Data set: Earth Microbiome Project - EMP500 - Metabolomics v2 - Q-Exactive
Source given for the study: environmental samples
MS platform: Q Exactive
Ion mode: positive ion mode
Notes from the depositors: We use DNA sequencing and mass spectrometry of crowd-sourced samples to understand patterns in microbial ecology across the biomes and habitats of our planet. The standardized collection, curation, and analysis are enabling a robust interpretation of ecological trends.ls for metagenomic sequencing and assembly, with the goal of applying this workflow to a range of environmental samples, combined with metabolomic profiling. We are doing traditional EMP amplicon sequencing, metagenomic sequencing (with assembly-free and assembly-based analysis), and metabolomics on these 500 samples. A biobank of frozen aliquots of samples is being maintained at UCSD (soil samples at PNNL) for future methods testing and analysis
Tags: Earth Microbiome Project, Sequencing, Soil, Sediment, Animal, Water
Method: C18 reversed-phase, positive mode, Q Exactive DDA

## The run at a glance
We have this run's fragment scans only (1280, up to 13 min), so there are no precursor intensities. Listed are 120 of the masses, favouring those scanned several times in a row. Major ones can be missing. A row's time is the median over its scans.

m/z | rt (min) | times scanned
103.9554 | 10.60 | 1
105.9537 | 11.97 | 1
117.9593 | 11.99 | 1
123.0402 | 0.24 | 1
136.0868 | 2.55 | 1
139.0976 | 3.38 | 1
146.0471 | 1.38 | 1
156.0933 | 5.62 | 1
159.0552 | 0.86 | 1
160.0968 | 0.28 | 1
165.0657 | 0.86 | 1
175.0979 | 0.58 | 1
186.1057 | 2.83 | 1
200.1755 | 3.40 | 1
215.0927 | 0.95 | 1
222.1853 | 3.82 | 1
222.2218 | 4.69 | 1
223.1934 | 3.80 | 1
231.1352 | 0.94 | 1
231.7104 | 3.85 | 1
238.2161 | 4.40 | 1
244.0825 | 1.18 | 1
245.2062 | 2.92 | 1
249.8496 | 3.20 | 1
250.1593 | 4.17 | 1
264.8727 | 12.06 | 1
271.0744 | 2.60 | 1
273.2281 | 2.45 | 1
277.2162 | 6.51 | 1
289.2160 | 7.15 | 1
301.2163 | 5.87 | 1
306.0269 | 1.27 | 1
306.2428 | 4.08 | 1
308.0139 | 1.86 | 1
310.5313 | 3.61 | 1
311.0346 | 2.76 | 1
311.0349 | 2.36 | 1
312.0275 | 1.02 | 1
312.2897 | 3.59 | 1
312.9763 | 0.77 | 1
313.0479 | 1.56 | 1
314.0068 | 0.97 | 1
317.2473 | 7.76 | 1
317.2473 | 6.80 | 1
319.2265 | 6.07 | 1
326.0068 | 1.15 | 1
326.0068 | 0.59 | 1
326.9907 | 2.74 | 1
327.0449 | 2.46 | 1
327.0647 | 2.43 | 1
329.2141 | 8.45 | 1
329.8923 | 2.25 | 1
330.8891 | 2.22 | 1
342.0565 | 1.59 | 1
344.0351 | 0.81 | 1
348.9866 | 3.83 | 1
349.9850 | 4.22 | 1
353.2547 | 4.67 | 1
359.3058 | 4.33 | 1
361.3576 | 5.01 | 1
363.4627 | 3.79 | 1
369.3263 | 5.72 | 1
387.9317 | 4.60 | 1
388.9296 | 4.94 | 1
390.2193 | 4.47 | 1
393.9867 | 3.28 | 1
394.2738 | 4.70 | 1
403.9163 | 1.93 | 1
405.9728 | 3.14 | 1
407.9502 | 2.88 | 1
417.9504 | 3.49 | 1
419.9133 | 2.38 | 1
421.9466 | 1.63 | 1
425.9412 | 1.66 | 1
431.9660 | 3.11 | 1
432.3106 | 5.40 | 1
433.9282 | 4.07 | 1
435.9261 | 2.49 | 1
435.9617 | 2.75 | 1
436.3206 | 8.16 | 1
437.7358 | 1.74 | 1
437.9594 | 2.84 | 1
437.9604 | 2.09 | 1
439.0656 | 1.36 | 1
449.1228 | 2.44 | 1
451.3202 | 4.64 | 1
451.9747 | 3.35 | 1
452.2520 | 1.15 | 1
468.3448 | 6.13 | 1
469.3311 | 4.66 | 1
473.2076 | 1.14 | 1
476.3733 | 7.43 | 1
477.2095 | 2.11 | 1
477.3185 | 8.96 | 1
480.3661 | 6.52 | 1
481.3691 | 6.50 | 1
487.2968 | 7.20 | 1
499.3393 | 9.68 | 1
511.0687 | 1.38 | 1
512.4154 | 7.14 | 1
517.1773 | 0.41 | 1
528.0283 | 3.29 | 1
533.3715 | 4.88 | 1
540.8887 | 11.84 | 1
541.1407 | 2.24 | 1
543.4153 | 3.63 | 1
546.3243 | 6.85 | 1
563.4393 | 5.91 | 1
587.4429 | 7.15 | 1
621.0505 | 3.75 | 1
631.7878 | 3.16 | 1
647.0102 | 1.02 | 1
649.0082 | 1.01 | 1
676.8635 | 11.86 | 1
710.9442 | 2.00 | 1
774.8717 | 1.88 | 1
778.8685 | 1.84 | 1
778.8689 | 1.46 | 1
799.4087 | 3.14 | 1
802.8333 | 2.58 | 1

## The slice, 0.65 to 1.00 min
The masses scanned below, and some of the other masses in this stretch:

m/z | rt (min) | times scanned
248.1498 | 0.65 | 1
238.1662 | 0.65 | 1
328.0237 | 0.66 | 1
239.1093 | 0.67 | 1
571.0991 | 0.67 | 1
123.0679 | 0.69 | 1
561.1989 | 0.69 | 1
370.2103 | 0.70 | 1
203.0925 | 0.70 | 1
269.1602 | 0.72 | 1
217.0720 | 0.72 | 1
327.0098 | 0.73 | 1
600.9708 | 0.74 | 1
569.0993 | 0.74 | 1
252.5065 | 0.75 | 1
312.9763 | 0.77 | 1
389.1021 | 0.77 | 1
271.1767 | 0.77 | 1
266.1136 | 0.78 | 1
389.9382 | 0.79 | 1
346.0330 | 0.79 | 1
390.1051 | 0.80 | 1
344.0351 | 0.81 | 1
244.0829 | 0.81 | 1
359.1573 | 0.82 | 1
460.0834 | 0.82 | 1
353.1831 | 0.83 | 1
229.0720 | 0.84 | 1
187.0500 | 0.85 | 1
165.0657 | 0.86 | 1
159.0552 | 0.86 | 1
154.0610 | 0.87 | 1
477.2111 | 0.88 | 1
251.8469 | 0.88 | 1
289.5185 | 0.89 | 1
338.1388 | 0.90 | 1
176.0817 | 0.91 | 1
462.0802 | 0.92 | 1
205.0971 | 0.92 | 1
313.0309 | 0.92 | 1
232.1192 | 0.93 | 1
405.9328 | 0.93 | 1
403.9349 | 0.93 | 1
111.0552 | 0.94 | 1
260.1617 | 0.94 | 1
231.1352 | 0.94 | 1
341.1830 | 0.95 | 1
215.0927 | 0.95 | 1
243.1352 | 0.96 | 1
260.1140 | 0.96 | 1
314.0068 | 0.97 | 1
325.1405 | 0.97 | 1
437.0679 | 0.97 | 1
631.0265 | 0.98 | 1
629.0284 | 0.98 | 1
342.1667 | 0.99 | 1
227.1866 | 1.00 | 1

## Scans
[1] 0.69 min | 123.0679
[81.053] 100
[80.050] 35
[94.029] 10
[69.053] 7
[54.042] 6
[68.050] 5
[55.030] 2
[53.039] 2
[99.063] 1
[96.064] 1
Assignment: Fragments with one fitting formula: 94.029 C5H4NO+, 80.050 C5H6N+.

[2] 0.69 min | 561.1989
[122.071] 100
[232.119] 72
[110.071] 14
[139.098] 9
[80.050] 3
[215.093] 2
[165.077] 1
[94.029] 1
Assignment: Fragments with one fitting formula: 139.098 C6H11N4+, 122.071 C6H8N3+, 110.071 C5H8N3+.

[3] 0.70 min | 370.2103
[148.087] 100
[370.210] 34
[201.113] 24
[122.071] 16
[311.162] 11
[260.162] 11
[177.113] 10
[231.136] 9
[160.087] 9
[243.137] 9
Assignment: Ion C17H24N9O+, likely [M+H]+ of C17H23N9O; structure open. Likely class: Carboxylic acids and derivatives.
Peak assignments: m/z 122.071 C6H8N3+; m/z 148.087 C8H10N3+; m/z 160.087 C9H10N3+; m/z 201.113 C11H13N4+ loss of C6H11N5O; m/z 231.136 C11H15N6+ loss of C6H9N3O; m/z 260.162 C12H18N7+ loss of C5H6N2O; m/z 311.162 C16H19N6O+ loss of CH5N3; m/z 370.210 C17H24N9O+ (precursor)

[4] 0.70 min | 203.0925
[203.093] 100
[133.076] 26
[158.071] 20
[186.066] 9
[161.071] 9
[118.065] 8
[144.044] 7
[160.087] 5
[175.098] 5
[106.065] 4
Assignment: The ion is C10H11N4O+.
Peak assignments: m/z 106.065 C7H8N+ loss of C3H3N3O; m/z 118.065 C8H8N+ loss of C2H3N3O; m/z 133.076 C8H9N2+ loss of C2H2N2O; m/z 144.044 C9H6NO+ loss of CH5N3; m/z 158.071 C9H8N3+ loss of CH3NO; m/z 160.087 C9H10N3+ loss of HNCO; m/z 161.071 C9H9N2O+ loss of CH2N2; m/z 175.098 C9H11N4+ loss of CO; m/z 186.066 C10H8N3O+ loss of NH3; m/z 203.093 C10H11N4O+ (precursor)

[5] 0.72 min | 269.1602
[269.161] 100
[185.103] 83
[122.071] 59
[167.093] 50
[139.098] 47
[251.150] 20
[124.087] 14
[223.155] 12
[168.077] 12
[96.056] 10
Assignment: Ion C12H21N4O3+, likely [M+H]+ of C12H20N4O3; structure open.
Peak assignments: m/z 96.056 C4H6N3+ loss of C8H15NO3; m/z 122.071 C6H8N3+ loss of C6H13NO3; m/z 124.087 C6H10N3+ loss of C6H11NO3; m/z 139.098 C6H11N4+ loss of C6H10O3; m/z 167.093 C7H11N4O+ loss of C5H10O2; m/z 168.077 C7H10N3O2+ loss of C5H11NO; m/z 185.103 C7H13N4O2+ loss of C5H8O; m/z 223.155 C11H19N4O+ loss of CH2O2; m/z 251.150 C12H19N4O2+ loss of H2O; m/z 269.161 C12H21N4O3+ (precursor)

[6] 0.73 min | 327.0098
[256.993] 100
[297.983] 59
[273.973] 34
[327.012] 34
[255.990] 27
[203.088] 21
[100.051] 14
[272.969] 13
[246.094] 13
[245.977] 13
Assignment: Fragments with one fitting formula: 100.051 C3H6N3O+. Ranked ion formulas (unconfirmed): C8H9N4NaO7P+, score 0.16.

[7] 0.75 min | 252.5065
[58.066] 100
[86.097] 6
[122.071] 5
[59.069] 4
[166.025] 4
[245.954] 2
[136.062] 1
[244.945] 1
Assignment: Not annotated.

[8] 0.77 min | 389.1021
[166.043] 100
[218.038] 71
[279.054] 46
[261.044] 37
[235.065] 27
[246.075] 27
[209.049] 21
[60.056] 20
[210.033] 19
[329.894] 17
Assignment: Unknown.

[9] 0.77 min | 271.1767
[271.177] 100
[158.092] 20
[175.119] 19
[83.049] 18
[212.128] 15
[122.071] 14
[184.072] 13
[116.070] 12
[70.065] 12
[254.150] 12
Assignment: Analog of FA 8:1 amide of arginine; mass difference -28.0313, -C2H4. 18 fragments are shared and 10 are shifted. Ion C12H23N4O3+, neutral C12H22N4O3. The scaffold is a hypothesis.
Peak assignments: m/z 70.065 C4H8N+; m/z 83.049 C5H7O+ loss of C7H16N4O2; m/z 116.070 C5H10NO2+ loss of C7H13N3O; m/z 158.092 C6H12N3O2+ loss of C6H11NO; m/z 175.119 C6H15N4O2+ loss of C6H8O; m/z 184.072 C7H10N3O3+ loss of C5H13N; m/z 212.128 C11H18NO3+ loss of CH5N3; m/z 254.150 C12H20N3O3+ loss of NH3; m/z 271.177 C12H23N4O3+ (precursor)

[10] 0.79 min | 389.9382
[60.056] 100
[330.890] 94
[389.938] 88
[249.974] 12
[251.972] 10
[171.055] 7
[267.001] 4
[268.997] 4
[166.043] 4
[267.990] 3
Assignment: Ranked ion formulas (unconfirmed): C11H9BrN3O6S+, score 0.10.

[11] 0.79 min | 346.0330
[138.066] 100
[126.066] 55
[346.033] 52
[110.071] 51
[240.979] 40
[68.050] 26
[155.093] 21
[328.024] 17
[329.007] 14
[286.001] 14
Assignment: Mass differences fit NH3 to 329.007. Fragments with one fitting formula: 138.066 C6H8N3O+, 126.066 C5H8N3O+, 110.071 C5H8N3+, 68.050 C4H6N+. Possible markers: 110.071 (histidine immonium). Ranked ion formulas (unconfirmed): C11H12N3O8S+, score 0.24.

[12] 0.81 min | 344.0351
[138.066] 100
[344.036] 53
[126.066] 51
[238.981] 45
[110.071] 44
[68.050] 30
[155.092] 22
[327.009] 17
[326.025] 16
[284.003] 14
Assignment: Ion C11H15BrN5O3+, likely [M+H]+ of C11H14BrN5O3; structure open. Likely class: Carboxylic acids and derivatives.
Peak assignments: m/z 68.050 C4H6N+; m/z 110.071 C5H8N3+; m/z 126.066 C5H8N3O+; m/z 138.066 C6H8N3O+; m/z 155.092 C6H11N4O+ loss of C5H4BrNO2; m/z 238.981 C9H8BrN2O+ loss of C2H7N3O2; m/z 284.003 C10H11BrN3O2+ loss of CH4N2O; m/z 326.025 C11H13BrN5O2+ loss of H2O; m/z 327.009 C11H12BrN4O3+ loss of NH3; m/z 344.036 C11H15BrN5O3+ (precursor)

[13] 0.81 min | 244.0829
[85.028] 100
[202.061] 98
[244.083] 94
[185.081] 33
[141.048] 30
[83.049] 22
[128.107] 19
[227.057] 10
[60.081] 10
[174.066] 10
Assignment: Ion C11H10N5O2+, likely [M+H]+ of C11H9N5O2; structure open.
Peak assignments: m/z 83.049 C5H7O+ loss of C6H3N5O; m/z 85.028 C4H5O2+ loss of C7H5N5; m/z 174.066 C9H8N3O+ loss of C2H2N2O; m/z 202.061 C10H8N3O2+ loss of CH2N2; m/z 227.057 C11H7N4O2+ loss of NH3; m/z 244.083 C11H10N5O2+ (precursor)

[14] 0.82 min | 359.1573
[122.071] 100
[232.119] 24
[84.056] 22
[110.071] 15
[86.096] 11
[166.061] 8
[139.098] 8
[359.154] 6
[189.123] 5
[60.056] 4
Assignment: Fragments with one fitting formula: 139.098 C6H11N4+, 122.071 C6H8N3+, 110.071 C5H8N3+, 86.096 C5H12N+, 84.056 C3H6N3+. Possible markers: 110.071 (histidine immonium). Ranked ion formulas (unconfirmed): C15H19N8O3+, score 0.31.

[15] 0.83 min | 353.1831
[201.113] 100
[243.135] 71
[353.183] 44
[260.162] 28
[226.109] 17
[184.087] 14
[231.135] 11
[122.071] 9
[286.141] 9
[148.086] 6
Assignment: Ion formula probably C17H21N8O+.
Peak assignments: m/z 122.071 C6H8N3+; m/z 148.086 C8H10N3+; m/z 184.087 C11H10N3+ loss of C6H11N5O; m/z 201.113 C11H13N4+ loss of C6H8N4O; m/z 226.109 C12H12N5+ loss of C5H9N3O; m/z 231.135 C11H15N6+ loss of C6H6N2O; m/z 243.135 C12H15N6+ loss of C5H6N2O; m/z 260.162 C12H18N7+ loss of C5H3NO; m/z 286.141 C13H16N7O+ loss of C4H5N; m/z 353.183 C17H21N8O+ (precursor)

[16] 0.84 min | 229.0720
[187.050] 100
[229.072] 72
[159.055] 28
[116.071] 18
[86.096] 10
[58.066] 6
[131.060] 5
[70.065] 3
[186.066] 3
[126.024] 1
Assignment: Ion C11H9N4O2+, likely [M+H]+ of C11H8N4O2; structure open.
Peak assignments: m/z 131.060 C8H7N2+ loss of C3H2N2O2; m/z 159.055 C9H7N2O+ loss of C2H2N2O; m/z 187.050 C10H7N2O2+ loss of CH2N2; m/z 229.072 C11H9N4O2+ (precursor)

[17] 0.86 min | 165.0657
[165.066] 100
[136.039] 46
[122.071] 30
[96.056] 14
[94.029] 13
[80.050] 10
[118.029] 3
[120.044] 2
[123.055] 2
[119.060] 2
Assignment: Tentatively O=C1CCNC(=O)c2[nH]ccc21 (C8H8N2O2, [M+H]+).
Peak assignments: m/z 80.050 C5H6N+ loss of C3H3NO2; m/z 94.029 C5H4NO+ loss of C3H5NO; m/z 118.029 C7H4NO+ loss of CH5NO; m/z 119.060 C7H7N2+ loss of CH2O2; m/z 120.044 C7H6NO+ loss of CH3NO; m/z 123.055 C6H7N2O+ loss of C2H2O; m/z 136.039 C7H6NO2+ loss of CH3N; m/z 165.066 C8H9N2O2+ (precursor)
Possible structures for C8H8N2O2 [M+H]+ (probability): O=C1CCNC(=O)c2[nH]ccc21: 50%; 6-(1H-pyrrol-2-yl)-2,3-dihydro-1,3-oxazin-4-one, O=C1C=C(c2ccc[nH]2)OCN1: 4%; 1,5,6,7-tetrahydropyrrolo[3,2-c]azepine-4,8-dione, O=C1NCCC(=O)c2[nH]ccc21: 4%; other: 42%

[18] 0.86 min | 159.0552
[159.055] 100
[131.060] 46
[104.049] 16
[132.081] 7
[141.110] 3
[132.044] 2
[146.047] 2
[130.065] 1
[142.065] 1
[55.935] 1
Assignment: The ion is C9H7N2O+.
Peak assignments: m/z 104.049 C7H6N+ loss of C2HNO; m/z 131.060 C8H7N2+ loss of CO; m/z 132.044 C8H6NO+ loss of HCN; m/z 159.055 C9H7N2O+ (precursor)

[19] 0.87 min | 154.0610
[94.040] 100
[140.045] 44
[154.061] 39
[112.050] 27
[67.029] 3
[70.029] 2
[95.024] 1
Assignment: Ion C6H8N3O2+, likely [M+H]+ of C6H7N3O2; structure open. Likely class: Diazines.
Peak assignments: m/z 94.040 C4H4N3+ loss of C2H4O2; m/z 112.050 C4H6N3O+ loss of C2H2O; m/z 140.045 C5H6N3O2+ loss of CH2; m/z 154.061 C6H8N3O2+ (precursor)
Possible structures for C6H7N3O2 [M+H]+ (probability): methyl 2-aminopyrimidine-4-carboxylate, COC(=O)c1ccnc(N)n1: 35%; Methyl 3-aminopyrazine-2-carboxylic acid, COC(=O)c1nccnc1N: 13%; other: 52%

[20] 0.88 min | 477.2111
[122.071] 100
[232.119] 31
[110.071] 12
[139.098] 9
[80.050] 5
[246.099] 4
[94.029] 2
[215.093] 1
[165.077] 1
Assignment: Fragments with one fitting formula: 139.098 C6H11N4+, 122.071 C6H8N3+, 110.071 C5H8N3+.

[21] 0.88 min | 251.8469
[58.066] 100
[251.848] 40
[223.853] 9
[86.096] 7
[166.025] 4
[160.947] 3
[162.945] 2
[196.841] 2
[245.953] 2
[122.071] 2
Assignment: Unassigned.

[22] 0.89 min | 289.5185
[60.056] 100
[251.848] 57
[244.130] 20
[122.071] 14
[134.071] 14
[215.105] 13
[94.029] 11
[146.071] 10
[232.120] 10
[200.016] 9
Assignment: No confident match or formula.

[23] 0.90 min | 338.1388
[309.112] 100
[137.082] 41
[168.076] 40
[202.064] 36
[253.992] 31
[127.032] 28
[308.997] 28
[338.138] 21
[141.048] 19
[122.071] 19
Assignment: Fragments with one fitting formula: 168.076 C7H10N3O2+, 137.082 C6H9N4+, 122.071 C6H8N3+.

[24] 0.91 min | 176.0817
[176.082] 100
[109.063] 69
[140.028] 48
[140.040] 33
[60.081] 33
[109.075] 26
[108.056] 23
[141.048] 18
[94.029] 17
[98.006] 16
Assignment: Ion C9H10N3O+, likely [M+H]+ of C9H9N3O; structure open.

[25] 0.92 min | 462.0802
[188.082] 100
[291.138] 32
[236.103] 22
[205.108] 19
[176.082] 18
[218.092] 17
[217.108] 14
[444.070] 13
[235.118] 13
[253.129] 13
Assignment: Mass differences fit H2O to 444.070.

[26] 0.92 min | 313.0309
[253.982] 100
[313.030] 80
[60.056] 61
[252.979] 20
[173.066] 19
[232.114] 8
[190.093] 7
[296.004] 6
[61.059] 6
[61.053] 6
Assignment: Ranked ion formulas (unconfirmed): C15H10ClN4S+, score 0.39.

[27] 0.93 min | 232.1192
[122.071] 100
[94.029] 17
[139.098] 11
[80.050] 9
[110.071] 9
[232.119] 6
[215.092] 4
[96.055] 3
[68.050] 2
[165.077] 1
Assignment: The ion is C11H14N5O+. Likely class: Carboxylic acids and derivatives.
Peak assignments: m/z 80.050 C5H6N+ loss of C6H8N4O; m/z 94.029 C5H4NO+ loss of C6H10N4; m/z 110.071 C5H8N3+ loss of C6H6N2O; m/z 122.071 C6H8N3+ loss of C5H6N2O; m/z 139.098 C6H11N4+ loss of C5H3NO; m/z 232.119 C11H14N5O+ (precursor)

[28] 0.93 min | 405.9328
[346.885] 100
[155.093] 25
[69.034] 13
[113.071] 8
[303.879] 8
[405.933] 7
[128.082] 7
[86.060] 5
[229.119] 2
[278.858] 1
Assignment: Fragments with one fitting formula: 155.093 C6H11N4O+, 128.082 C5H10N3O+, 113.071 C5H9N2O+, 69.034 C4H5O+.

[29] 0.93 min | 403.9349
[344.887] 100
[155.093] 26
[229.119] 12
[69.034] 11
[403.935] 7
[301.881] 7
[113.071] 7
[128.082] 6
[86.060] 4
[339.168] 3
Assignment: Ion C11H12Br2N5O2+, likely [M+H]+ of C11H11Br2N5O2; structure open.
Peak assignments: m/z 69.034 C4H5O+; m/z 86.060 C4H8NO+; m/z 113.071 C5H9N2O+; m/z 128.082 C5H10N3O+; m/z 155.093 C6H11N4O+; m/z 301.881 C9H6Br2NO+ loss of C2H6N4O; m/z 344.887 C10H7Br2N2O2+ loss of CH5N3; m/z 403.935 C11H12Br2N5O2+ (precursor)
Possible structures for C11H11Br2N5O2 [M+H]+ (probability): Dibromoagelaspongin, NC1=NC2(O)CCCN3C(=O)c4cc(Br)c(Br)n4C32N1: 8%; NC1=NC23CCCN2C(=O)c2cc(Br)c(Br)n2C3(O)N1: 7%; other: 85%

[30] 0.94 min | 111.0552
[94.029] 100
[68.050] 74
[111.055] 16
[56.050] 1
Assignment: Ion C5H7N2O+, likely [M+H]+ of C5H6N2O; structure open.
Peak assignments: m/z 68.050 C4H6N+ loss of HNCO; m/z 94.029 C5H4NO+ loss of NH3; m/z 111.055 C5H7N2O+ (precursor)
Possible structures for C5H6N2O [M+H]+ (probability): 1H-Pyrrole-2-carboxamide, NC(=O)c1ccc[nH]1: 28%; 3-methylidene-1,4-dihydropyrazin-2-one, C=C1NC=CNC1=O: 13%; 1,6-dihydro-1,4-diazepin-7-one, O=C1CC=NC=CN1: 6%; other: 53%

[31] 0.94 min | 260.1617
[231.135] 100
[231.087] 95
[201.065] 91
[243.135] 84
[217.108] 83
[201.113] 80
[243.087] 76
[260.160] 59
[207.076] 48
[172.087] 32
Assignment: Ion formula probably C12H18N7+. This ion alone may not settle the call.
Peak assignments: m/z 172.087 C10H10N3+ loss of C2H8N4; m/z 201.113 C11H13N4+ loss of CH5N3; m/z 217.108 C9H11N7+•; m/z 231.135 C11H15N6+ loss of CH3N; m/z 243.135 C12H15N6+ loss of NH3; m/z 260.160 C12H18N7+ (precursor)

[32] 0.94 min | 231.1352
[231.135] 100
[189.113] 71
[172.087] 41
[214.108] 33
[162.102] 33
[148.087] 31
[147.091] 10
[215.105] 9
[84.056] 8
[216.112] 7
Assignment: Ion C11H15N6+, likely [M+H]+ of C11H14N6; structure open.
Peak assignments: m/z 84.056 C3H6N3+ loss of C8H9N3; m/z 147.091 C9H11N2+ loss of C2H4N4; m/z 148.087 C8H10N3+ loss of C3H5N3; m/z 162.102 C9H12N3+ loss of C2H3N3; m/z 172.087 C10H10N3+ loss of CH5N3; m/z 189.113 C10H13N4+ loss of CH2N2; m/z 214.108 C11H12N5+ loss of NH3; m/z 231.135 C11H15N6+ (precursor)

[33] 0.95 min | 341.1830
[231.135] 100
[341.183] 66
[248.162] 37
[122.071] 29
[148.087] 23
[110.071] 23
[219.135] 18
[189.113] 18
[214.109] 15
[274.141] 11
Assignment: Ion formula probably C16H21N8O+.
Peak assignments: m/z 110.071 C5H8N3+; m/z 122.071 C6H8N3+; m/z 148.087 C8H10N3+ loss of C8H11N5O; m/z 189.113 C10H13N4+ loss of C6H8N4O; m/z 214.109 C11H12N5+ loss of C5H9N3O; m/z 219.135 C10H15N6+ loss of C6H6N2O; m/z 231.135 C11H15N6+ loss of C5H6N2O; m/z 248.162 C11H18N7+ loss of C5H3NO; m/z 274.141 C12H16N7O+ loss of C4H5N; m/z 341.183 C16H21N8O+ (precursor)

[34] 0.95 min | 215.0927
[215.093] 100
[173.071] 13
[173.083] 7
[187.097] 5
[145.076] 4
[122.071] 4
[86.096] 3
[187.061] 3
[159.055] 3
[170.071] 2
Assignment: Ion formula probably C11H11N4O+.
Peak assignments: m/z 122.071 C6H8N3+ loss of C5H3NO; m/z 145.076 C9H9N2+ loss of C2H2N2O; m/z 159.055 C9H7N2O+ loss of C2H4N2; m/z 170.071 C10H8N3+ loss of CH3NO; m/z 173.071 C10H9N2O+ loss of CH2N2; m/z 173.083 C9H9N4+ loss of C2H2O; m/z 187.061 C9H7N4O+ loss of C2H4; m/z 187.097 C10H11N4+ loss of CO; m/z 215.093 C11H11N4O+ (precursor)

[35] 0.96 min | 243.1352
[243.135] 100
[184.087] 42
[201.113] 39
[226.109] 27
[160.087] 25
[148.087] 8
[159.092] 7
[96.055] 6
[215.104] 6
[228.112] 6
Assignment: Ion C12H15N6+, likely [M+H]+ of C12H14N6; structure open.
Peak assignments: m/z 96.055 C4H6N3+ loss of C8H9N3; m/z 148.087 C8H10N3+ loss of C4H5N3; m/z 159.092 C10H11N2+ loss of C2H4N4; m/z 160.087 C9H10N3+ loss of C3H5N3; m/z 184.087 C11H10N3+ loss of CH5N3; m/z 201.113 C11H13N4+ loss of CH2N2; m/z 215.104 C10H11N6+ loss of C2H4; m/z 226.109 C12H12N5+ loss of NH3; m/z 243.135 C12H15N6+ (precursor)

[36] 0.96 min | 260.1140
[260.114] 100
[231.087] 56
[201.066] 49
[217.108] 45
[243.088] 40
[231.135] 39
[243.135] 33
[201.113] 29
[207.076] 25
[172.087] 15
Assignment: Ion C12H14N5O2+, likely [M+H]+ of C12H13N5O2; structure open.
Peak assignments: m/z 172.087 C10H10N3+ loss of C2H4N2O2; m/z 201.066 C11H9N2O2+ loss of CH5N3; m/z 201.113 C11H13N4+ loss of CHNO2; m/z 217.108 C11H13N4O+ loss of HNCO; m/z 231.087 C11H11N4O2+ loss of CH3N; m/z 243.088 C12H11N4O2+ loss of NH3; m/z 260.114 C12H14N5O2+ (precursor)
Possible structures for C12H13N5O2 [M+H]+ (probability): Cc1cc2c([nH]1)C(=O)NCCC2=C1N=C(N)NC1=O: 44%; other: 56%

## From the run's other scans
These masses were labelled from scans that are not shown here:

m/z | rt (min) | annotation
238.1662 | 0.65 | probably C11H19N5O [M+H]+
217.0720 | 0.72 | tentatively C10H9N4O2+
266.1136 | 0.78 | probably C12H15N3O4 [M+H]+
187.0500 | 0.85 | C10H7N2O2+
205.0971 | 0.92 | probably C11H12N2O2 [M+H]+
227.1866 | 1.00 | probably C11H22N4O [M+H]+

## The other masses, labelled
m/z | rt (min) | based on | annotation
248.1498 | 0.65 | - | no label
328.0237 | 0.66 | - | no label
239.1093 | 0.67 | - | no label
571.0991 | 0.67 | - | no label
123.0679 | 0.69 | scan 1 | no label
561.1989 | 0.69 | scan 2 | no label
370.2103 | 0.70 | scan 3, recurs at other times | probably C17H23N9O [M+H]+ (perhaps background, or a peak's tail)
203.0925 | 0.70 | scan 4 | C10H11N4O+
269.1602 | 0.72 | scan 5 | probably C12H20N4O3 [M+H]+
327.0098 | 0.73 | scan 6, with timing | probably [M+H-NH3]+ of the molecule that gives 344.0351 (C11H14BrN5O3)
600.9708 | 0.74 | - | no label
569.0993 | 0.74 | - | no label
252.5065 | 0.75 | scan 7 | no label
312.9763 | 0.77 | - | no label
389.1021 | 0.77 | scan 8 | no label
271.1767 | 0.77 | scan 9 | C12H23N4O3+
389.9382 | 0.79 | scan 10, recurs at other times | no label (perhaps background, or a peak's tail)
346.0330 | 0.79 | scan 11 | no label
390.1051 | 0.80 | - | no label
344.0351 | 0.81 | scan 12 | probably C11H14BrN5O3 [M+H]+
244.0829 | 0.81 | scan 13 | probably C11H9N5O2 [M+H]+
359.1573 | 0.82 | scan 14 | no label
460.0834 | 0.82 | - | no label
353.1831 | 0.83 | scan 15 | tentatively C17H21N8O+
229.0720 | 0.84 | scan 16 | probably C11H8N4O2 [M+H]+
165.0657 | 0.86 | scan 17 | tentatively O=C1CCNC(=O)c2[nH]ccc21, C8H8N2O2 [M+H]+
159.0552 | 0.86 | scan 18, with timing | probably [M+H-NH3]+ of the molecule that gives 176.0817 (C9H9N3O)
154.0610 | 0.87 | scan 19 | probably C6H7N3O2 [M+H]+
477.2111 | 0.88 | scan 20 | no label
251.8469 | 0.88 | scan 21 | no label
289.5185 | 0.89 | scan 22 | no label
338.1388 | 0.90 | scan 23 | no label
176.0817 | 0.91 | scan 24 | probably C9H9N3O [M+H]+
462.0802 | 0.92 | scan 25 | no label
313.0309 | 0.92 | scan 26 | no label
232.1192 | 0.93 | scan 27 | C11H14N5O+
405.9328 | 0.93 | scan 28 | no label
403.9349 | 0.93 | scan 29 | probably C11H11Br2N5O2 [M+H]+
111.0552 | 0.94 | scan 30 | probably C5H6N2O [M+H]+
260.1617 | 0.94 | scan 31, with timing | probably [M+NH4]+ of the molecule that gives 243.1352 (C12H14N6)
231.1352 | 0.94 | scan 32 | probably C11H14N6 [M+H]+
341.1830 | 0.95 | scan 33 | tentatively C16H21N8O+
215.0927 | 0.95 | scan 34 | tentatively C11H11N4O+
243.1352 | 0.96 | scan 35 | probably C12H14N6 [M+H]+
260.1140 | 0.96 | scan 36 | probably C12H13N5O2 [M+H]+
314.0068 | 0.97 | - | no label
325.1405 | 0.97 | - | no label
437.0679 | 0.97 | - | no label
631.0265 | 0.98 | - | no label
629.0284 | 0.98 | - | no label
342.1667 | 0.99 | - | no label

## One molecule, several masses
- At 0.81 min, 2 masses probably come from one molecule, C11H14BrN5O3: 344.0351 [M+H]+ and 327.0098 [M+H-NH3]+.
- At 0.91 min, 2 masses probably come from one molecule, C9H9N3O: 176.0817 [M+H]+ and 159.0552 [M+H-NH3]+.
- At 0.96 min, 2 masses probably come from one molecule, C12H14N6: 243.1352 [M+H]+ and 260.1617 [M+NH4]+.